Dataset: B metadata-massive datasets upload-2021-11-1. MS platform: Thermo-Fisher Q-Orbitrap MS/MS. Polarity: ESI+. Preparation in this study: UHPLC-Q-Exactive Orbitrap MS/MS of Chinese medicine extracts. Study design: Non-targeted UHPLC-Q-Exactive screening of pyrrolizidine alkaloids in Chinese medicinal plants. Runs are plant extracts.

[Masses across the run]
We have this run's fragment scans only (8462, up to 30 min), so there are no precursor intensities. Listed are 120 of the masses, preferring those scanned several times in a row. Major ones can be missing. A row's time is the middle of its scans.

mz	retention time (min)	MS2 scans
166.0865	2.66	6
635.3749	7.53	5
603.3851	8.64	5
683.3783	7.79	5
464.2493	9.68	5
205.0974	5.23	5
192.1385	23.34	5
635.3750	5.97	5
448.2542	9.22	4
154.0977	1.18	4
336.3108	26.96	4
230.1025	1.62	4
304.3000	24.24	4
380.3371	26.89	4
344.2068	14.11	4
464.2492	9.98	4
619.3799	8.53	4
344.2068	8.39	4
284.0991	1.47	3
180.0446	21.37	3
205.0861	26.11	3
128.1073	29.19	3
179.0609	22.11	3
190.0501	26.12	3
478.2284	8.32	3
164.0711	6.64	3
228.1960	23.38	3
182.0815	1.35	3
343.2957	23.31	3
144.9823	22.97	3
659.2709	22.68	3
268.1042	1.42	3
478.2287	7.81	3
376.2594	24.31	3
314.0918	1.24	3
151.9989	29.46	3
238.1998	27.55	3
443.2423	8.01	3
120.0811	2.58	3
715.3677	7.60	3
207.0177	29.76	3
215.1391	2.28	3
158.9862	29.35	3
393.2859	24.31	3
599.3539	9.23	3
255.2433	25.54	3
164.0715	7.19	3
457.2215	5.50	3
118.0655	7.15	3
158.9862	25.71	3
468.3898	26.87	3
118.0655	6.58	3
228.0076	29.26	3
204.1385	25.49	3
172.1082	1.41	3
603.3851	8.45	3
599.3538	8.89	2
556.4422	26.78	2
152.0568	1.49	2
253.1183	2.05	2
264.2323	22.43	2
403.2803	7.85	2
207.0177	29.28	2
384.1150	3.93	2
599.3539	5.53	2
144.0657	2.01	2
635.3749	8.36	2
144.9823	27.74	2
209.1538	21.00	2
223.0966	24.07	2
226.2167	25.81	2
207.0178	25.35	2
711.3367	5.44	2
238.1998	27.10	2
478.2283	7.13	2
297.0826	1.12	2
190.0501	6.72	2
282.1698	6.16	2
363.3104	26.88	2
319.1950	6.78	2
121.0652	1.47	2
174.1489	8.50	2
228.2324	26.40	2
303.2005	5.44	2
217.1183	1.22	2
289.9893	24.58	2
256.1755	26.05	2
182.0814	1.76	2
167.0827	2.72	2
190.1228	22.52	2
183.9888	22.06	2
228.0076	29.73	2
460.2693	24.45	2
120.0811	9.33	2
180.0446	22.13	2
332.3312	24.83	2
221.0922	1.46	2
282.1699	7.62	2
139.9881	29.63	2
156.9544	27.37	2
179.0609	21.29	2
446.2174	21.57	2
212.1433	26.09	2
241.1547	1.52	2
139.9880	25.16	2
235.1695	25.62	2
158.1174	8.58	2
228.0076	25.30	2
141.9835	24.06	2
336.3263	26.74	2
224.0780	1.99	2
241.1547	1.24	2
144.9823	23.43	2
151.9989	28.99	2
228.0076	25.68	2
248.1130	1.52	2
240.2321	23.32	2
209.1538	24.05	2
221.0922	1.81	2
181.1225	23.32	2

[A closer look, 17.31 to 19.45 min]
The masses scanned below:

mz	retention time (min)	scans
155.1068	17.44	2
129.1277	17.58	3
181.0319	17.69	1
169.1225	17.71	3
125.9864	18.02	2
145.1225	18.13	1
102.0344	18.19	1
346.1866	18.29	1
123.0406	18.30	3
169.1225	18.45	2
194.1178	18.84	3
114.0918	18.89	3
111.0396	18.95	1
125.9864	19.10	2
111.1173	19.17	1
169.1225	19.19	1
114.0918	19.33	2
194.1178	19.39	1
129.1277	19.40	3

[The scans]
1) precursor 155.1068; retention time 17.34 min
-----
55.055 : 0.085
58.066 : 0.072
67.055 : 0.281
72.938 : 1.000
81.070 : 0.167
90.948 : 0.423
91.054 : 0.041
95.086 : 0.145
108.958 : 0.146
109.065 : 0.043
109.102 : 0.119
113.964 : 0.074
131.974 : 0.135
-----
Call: C9H15O2+; most likely C9H14O2 as [M+H]+. No structure assigned. Some main peaks are unassigned, so the spectrum may be mixed.

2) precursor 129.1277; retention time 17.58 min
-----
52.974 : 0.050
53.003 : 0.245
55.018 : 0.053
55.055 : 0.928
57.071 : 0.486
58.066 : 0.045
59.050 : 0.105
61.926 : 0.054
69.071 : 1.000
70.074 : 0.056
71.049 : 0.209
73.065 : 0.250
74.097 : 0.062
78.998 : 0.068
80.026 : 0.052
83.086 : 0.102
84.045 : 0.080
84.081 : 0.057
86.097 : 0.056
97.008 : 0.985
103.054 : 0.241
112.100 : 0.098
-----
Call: C8H17O+; most likely C8H16O as [M+H]+. No structure assigned. Class: Organooxygen compounds.
Structure candidates for C8H16O [M+H]+, most likely first: CC(C)=CCCC(C)O (0.15); 2-Ethylhexanal, CCCCC(C=O)CC (0.11); 1-Octen-3-ol, C=CC(O)CCCCC (0.11); 3,5-dimethylhex-1-en-3-ol, C=CC(C)(O)CC(C)C (0.05); none of these (0.58)
Annotated peaks: 55.055 = C4H7+; 57.071 = C4H9+; 59.050 = C3H7O+; 69.071 = C5H9+; 71.049 = C4H7O+; 73.065 = C4H9O+; 83.086 = C6H11+

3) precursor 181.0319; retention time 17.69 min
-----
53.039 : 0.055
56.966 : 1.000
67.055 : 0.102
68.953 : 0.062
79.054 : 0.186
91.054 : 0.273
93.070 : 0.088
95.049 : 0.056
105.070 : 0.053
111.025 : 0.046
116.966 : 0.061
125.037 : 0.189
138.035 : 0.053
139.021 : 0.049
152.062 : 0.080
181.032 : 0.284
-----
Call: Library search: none. Formula: undetermined. By mass alone: 105.070 C8H9+, 95.049 C6H7O+, 93.070 C7H9+, 91.054 C7H7+, 79.054 C6H7+, 67.055 C5H7+, 53.039 C4H5+. Possible markers: 91.054 (benzyl or tropylium).

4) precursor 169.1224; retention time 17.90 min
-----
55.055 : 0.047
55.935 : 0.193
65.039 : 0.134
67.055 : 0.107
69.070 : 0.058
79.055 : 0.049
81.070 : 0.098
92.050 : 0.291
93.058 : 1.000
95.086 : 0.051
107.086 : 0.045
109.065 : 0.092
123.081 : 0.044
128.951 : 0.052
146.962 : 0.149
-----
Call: C10H17O2+; most likely C10H16O2 as [M+H]+. No structure assigned. Some main peaks are unassigned, so the spectrum may be mixed.

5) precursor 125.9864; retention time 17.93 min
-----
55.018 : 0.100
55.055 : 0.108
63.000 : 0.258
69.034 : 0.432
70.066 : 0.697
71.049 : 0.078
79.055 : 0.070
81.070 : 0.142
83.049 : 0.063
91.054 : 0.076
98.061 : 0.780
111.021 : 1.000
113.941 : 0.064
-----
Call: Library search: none. Formula: undetermined.

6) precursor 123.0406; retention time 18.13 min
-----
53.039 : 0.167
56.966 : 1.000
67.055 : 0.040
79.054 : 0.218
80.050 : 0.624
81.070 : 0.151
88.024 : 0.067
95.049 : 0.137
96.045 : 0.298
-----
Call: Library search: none. Formula: undetermined. By mass alone: 53.039 C4H5+.

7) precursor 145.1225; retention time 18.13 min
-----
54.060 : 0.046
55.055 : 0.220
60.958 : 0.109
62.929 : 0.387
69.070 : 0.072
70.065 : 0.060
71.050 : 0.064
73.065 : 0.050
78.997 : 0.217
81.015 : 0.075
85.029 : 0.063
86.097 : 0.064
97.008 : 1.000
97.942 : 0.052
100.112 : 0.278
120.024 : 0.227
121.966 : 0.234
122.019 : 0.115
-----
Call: C8H17O2+; most likely C8H16O2 as [M+H]+. No structure assigned. Some main peaks are unassigned, so the spectrum may be mixed.

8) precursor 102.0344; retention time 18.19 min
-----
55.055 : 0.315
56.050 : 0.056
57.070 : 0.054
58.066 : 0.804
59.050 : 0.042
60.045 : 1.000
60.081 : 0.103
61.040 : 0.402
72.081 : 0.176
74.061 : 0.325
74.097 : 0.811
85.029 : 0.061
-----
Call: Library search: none. Formula: undetermined.

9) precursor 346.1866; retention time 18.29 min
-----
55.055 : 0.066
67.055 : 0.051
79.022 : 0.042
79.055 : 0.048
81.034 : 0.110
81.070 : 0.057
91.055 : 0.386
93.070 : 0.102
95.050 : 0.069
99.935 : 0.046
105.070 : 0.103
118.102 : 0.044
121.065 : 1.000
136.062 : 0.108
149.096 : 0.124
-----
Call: C16H28NO7+; most likely C16H24O7 as [M+NH4]+. No structure assigned.
Annotated peaks: 55.055 = C4H7+; 67.055 = C5H7+; 79.055 = C6H7+; 81.034 = C5H5O+; 81.070 = C6H9+; 91.055 = C7H7+; 93.070 = C7H9+; 95.050 = C6H7O+; 105.070 = C8H9+; 121.065 = C8H9O+; 149.096 = C10H13O+

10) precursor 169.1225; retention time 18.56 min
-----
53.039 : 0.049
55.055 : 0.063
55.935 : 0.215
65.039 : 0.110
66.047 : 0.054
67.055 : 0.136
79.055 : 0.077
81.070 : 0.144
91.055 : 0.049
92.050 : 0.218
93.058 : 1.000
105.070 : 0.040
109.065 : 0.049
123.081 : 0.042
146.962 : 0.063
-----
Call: C10H17O2+; most likely C10H16O2 as [M+H]+. No structure assigned. Some main peaks are unassigned, so the spectrum may be mixed.

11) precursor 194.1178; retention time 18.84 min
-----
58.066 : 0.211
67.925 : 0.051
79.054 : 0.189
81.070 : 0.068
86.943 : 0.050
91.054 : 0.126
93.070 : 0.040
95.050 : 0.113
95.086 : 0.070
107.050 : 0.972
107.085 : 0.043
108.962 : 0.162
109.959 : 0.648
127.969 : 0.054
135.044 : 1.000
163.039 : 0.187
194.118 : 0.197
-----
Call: C11H16NO2+; most likely C11H15NO2 as [M+H]+. No structure assigned.
Annotated peaks: 58.066 = C3H8N+; 79.054 = C6H7+; 81.070 = C6H9+; 91.054 = C7H7+; 93.070 = C7H9+; 95.050 = C6H7O+; 95.086 = C7H11+; 107.050 = C7H7O+; 107.085 = C8H11+; 135.044 = C8H7O2+; 194.118 = C11H16NO2+ (precursor)

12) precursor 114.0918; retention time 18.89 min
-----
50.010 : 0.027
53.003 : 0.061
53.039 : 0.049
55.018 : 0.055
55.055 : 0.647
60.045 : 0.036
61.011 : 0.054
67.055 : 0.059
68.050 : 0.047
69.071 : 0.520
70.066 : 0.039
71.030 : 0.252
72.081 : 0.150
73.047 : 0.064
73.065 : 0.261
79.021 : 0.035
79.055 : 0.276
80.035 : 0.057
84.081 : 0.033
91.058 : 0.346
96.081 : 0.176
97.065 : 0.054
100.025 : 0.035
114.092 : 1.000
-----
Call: Ion formula C6H12NO+; adduct and structure open.
Annotated peaks: 53.003 = C3HO+; 53.039 = C4H5+; 55.018 = C3H3O+; 55.055 = C4H7+; 60.045 = C2H6NO+; 67.055 = C5H7+; 68.050 = C4H6N+; 69.071 = C5H9+; 70.066 = C4H8N+; 72.081 = C4H10N+; 73.065 = C4H9O+; 79.055 = C6H7+; 84.081 = C5H10N+; 96.081 = C6H10N+; 97.065 = C6H9O+; 114.092 = C6H12NO+ (precursor)

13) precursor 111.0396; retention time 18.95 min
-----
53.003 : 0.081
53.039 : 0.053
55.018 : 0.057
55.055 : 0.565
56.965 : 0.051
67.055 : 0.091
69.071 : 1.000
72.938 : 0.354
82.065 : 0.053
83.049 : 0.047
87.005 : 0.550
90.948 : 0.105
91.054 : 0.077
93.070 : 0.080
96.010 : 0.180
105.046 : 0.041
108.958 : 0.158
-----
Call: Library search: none. Formula: undetermined.

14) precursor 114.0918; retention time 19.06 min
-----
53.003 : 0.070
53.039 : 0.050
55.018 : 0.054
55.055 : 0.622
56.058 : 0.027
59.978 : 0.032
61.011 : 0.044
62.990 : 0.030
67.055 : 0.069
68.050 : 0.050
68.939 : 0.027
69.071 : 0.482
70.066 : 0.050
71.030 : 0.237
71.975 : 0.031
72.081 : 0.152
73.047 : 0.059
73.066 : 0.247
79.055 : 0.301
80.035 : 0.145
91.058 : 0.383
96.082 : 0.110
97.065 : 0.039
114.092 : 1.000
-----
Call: Ion formula C6H12NO+; adduct and structure open.
Annotated peaks: 53.003 = C3HO+; 53.039 = C4H5+; 55.018 = C3H3O+; 55.055 = C4H7+; 67.055 = C5H7+; 68.050 = C4H6N+; 69.071 = C5H9+; 70.066 = C4H8N+; 72.081 = C4H10N+; 73.066 = C4H9O+; 79.055 = C6H7+; 96.082 = C6H10N+; 97.065 = C6H9O+; 114.092 = C6H12NO+ (precursor)

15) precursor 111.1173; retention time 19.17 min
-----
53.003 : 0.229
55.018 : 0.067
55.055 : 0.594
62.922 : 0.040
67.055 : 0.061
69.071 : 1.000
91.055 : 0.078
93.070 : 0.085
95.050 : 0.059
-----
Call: Ion formula C8H15+; adduct and structure open.
Structure candidates for C8H16O [M+H-H2O]+, most likely first: Octanal, CCCCCCCC=O (0.14); 2-Octanone, CCCCCCC(C)=O (0.05); 1-Octen-3-ol, C=CC(O)CCCCC (0.04); none of these (0.77)
Annotated peaks: 55.055 = C4H7+; 67.055 = C5H7+; 69.071 = C5H9+

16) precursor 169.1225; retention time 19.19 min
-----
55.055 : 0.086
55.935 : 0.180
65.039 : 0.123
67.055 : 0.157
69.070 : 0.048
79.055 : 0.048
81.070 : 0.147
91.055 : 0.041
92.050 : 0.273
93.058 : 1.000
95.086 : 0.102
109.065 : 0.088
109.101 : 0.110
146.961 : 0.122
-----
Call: C10H17O2+; most likely C10H16O2 as [M+H]+. No structure assigned. Some main peaks are unassigned, so the spectrum may be mixed.

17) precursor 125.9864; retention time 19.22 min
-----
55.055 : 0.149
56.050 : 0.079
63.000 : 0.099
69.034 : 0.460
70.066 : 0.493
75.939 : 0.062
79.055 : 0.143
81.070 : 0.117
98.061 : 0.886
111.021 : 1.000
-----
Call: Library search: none. Formula: undetermined.

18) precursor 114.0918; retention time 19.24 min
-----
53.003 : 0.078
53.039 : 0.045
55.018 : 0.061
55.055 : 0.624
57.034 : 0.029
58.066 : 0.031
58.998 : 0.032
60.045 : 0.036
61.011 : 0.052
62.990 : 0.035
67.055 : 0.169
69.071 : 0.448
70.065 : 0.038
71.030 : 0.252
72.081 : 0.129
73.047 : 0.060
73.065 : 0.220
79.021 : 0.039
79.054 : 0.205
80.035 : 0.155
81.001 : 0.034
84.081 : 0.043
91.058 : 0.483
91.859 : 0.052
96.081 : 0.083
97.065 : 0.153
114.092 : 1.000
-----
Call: Ion formula C6H12NO+; adduct and structure open.
Annotated peaks: 53.003 = C3HO+; 53.039 = C4H5+; 55.018 = C3H3O+; 55.055 = C4H7+; 57.034 = C3H5O+; 58.066 = C3H8N+; 60.045 = C2H6NO+; 67.055 = C5H7+; 69.071 = C5H9+; 70.065 = C4H8N+; 72.081 = C4H10N+; 73.065 = C4H9O+; 79.054 = C6H7+; 84.081 = C5H10N+; 96.081 = C6H10N+; 97.065 = C6H9O+; 114.092 = C6H12NO+ (precursor)

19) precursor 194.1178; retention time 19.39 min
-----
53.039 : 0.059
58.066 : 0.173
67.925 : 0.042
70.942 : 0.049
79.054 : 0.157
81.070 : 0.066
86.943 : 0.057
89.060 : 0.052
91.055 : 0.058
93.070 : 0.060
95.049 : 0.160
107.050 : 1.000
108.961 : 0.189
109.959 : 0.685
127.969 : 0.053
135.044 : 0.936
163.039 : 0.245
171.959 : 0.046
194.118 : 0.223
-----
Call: C11H16NO2+; most likely C11H15NO2 as [M+H]+. No structure assigned.
Annotated peaks: 53.039 = C4H5+; 58.066 = C3H8N+; 79.054 = C6H7+; 81.070 = C6H9+; 91.055 = C7H7+; 93.070 = C7H9+; 95.049 = C6H7O+; 107.050 = C7H7O+; 135.044 = C8H7O2+; 194.118 = C11H16NO2+ (precursor)

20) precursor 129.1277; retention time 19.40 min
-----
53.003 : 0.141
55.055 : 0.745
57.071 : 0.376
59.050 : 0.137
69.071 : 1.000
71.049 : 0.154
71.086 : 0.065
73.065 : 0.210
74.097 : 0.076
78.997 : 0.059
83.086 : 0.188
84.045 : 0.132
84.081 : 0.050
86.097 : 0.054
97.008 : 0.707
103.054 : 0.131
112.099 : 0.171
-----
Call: C8H17O+; most likely C8H16O as [M+H]+. No structure assigned. Class: Organooxygen compounds.
Structure candidates for C8H16O [M+H]+, most likely first: CC(C)=CCCC(C)O (0.15); 2-Ethylhexanal, CCCCC(C=O)CC (0.11); 1-Octen-3-ol, C=CC(O)CCCCC (0.11); 3,5-dimethylhex-1-en-3-ol, C=CC(C)(O)CC(C)C (0.05); none of these (0.58)
Annotated peaks: 55.055 = C4H7+; 57.071 = C4H9+; 59.050 = C3H7O+; 69.071 = C5H9+; 71.049 = C4H7O+; 71.086 = C5H11+; 73.065 = C4H9O+; 83.086 = C6H11+

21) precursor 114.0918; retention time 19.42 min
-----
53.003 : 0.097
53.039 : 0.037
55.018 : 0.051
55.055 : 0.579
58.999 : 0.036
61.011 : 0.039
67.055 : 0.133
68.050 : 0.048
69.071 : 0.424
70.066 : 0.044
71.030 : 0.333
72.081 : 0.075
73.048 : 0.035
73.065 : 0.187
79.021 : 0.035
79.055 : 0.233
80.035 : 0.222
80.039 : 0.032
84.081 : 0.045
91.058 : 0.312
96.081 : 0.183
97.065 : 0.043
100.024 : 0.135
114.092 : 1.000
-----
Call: Ion formula C6H12NO+; adduct and structure open.
Annotated peaks: 53.003 = C3HO+; 53.039 = C4H5+; 55.018 = C3H3O+; 55.055 = C4H7+; 67.055 = C5H7+; 68.050 = C4H6N+; 69.071 = C5H9+; 70.066 = C4H8N+; 72.081 = C4H10N+; 73.065 = C4H9O+; 79.055 = C6H7+; 84.081 = C5H10N+; 96.081 = C6H10N+; 97.065 = C6H9O+; 114.092 = C6H12NO+ (precursor)

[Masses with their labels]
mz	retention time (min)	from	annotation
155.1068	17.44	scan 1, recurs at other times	probably C9H14O2 [M+H]+ (the spectrum may be mixed) (perhaps background, or a peak's tail)
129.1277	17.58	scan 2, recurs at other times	probably C8H16O [M+H]+ (perhaps background, or a peak's tail)
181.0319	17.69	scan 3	unlabelled
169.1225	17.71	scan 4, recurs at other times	probably C10H16O2 [M+H]+ (the spectrum may be mixed) (perhaps background, or a peak's tail)
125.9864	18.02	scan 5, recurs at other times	unlabelled (perhaps background, or a peak's tail)
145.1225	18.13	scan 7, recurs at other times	probably C8H16O2 [M+H]+ (the spectrum may be mixed) (perhaps background, or a peak's tail)
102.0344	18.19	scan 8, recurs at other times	unlabelled (perhaps background, or a peak's tail)
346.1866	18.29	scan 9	probably C16H24O7 [M+NH4]+
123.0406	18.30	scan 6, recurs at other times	unlabelled (perhaps background, or a peak's tail)
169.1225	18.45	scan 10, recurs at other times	probably C10H16O2 [M+H]+ (the spectrum may be mixed) (perhaps background, or a peak's tail)
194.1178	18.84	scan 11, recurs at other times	probably C11H15NO2 [M+H]+ (perhaps background, or a peak's tail)
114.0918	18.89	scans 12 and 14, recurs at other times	C6H12NO+ (perhaps background, or a peak's tail)
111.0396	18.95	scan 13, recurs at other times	unlabelled (perhaps background, or a peak's tail)
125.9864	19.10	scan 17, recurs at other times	unlabelled (perhaps background, or a peak's tail)
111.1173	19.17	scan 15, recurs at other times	C8H15+ (perhaps background, or a peak's tail)
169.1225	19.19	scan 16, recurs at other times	probably C10H16O2 [M+H]+ (the spectrum may be mixed) (perhaps background, or a peak's tail)
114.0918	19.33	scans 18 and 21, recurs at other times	C6H12NO+ (perhaps background, or a peak's tail)
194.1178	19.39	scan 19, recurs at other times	probably C11H15NO2 [M+H]+ (perhaps background, or a peak's tail)
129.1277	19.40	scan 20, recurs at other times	probably C8H16O [M+H]+ (perhaps background, or a peak's tail)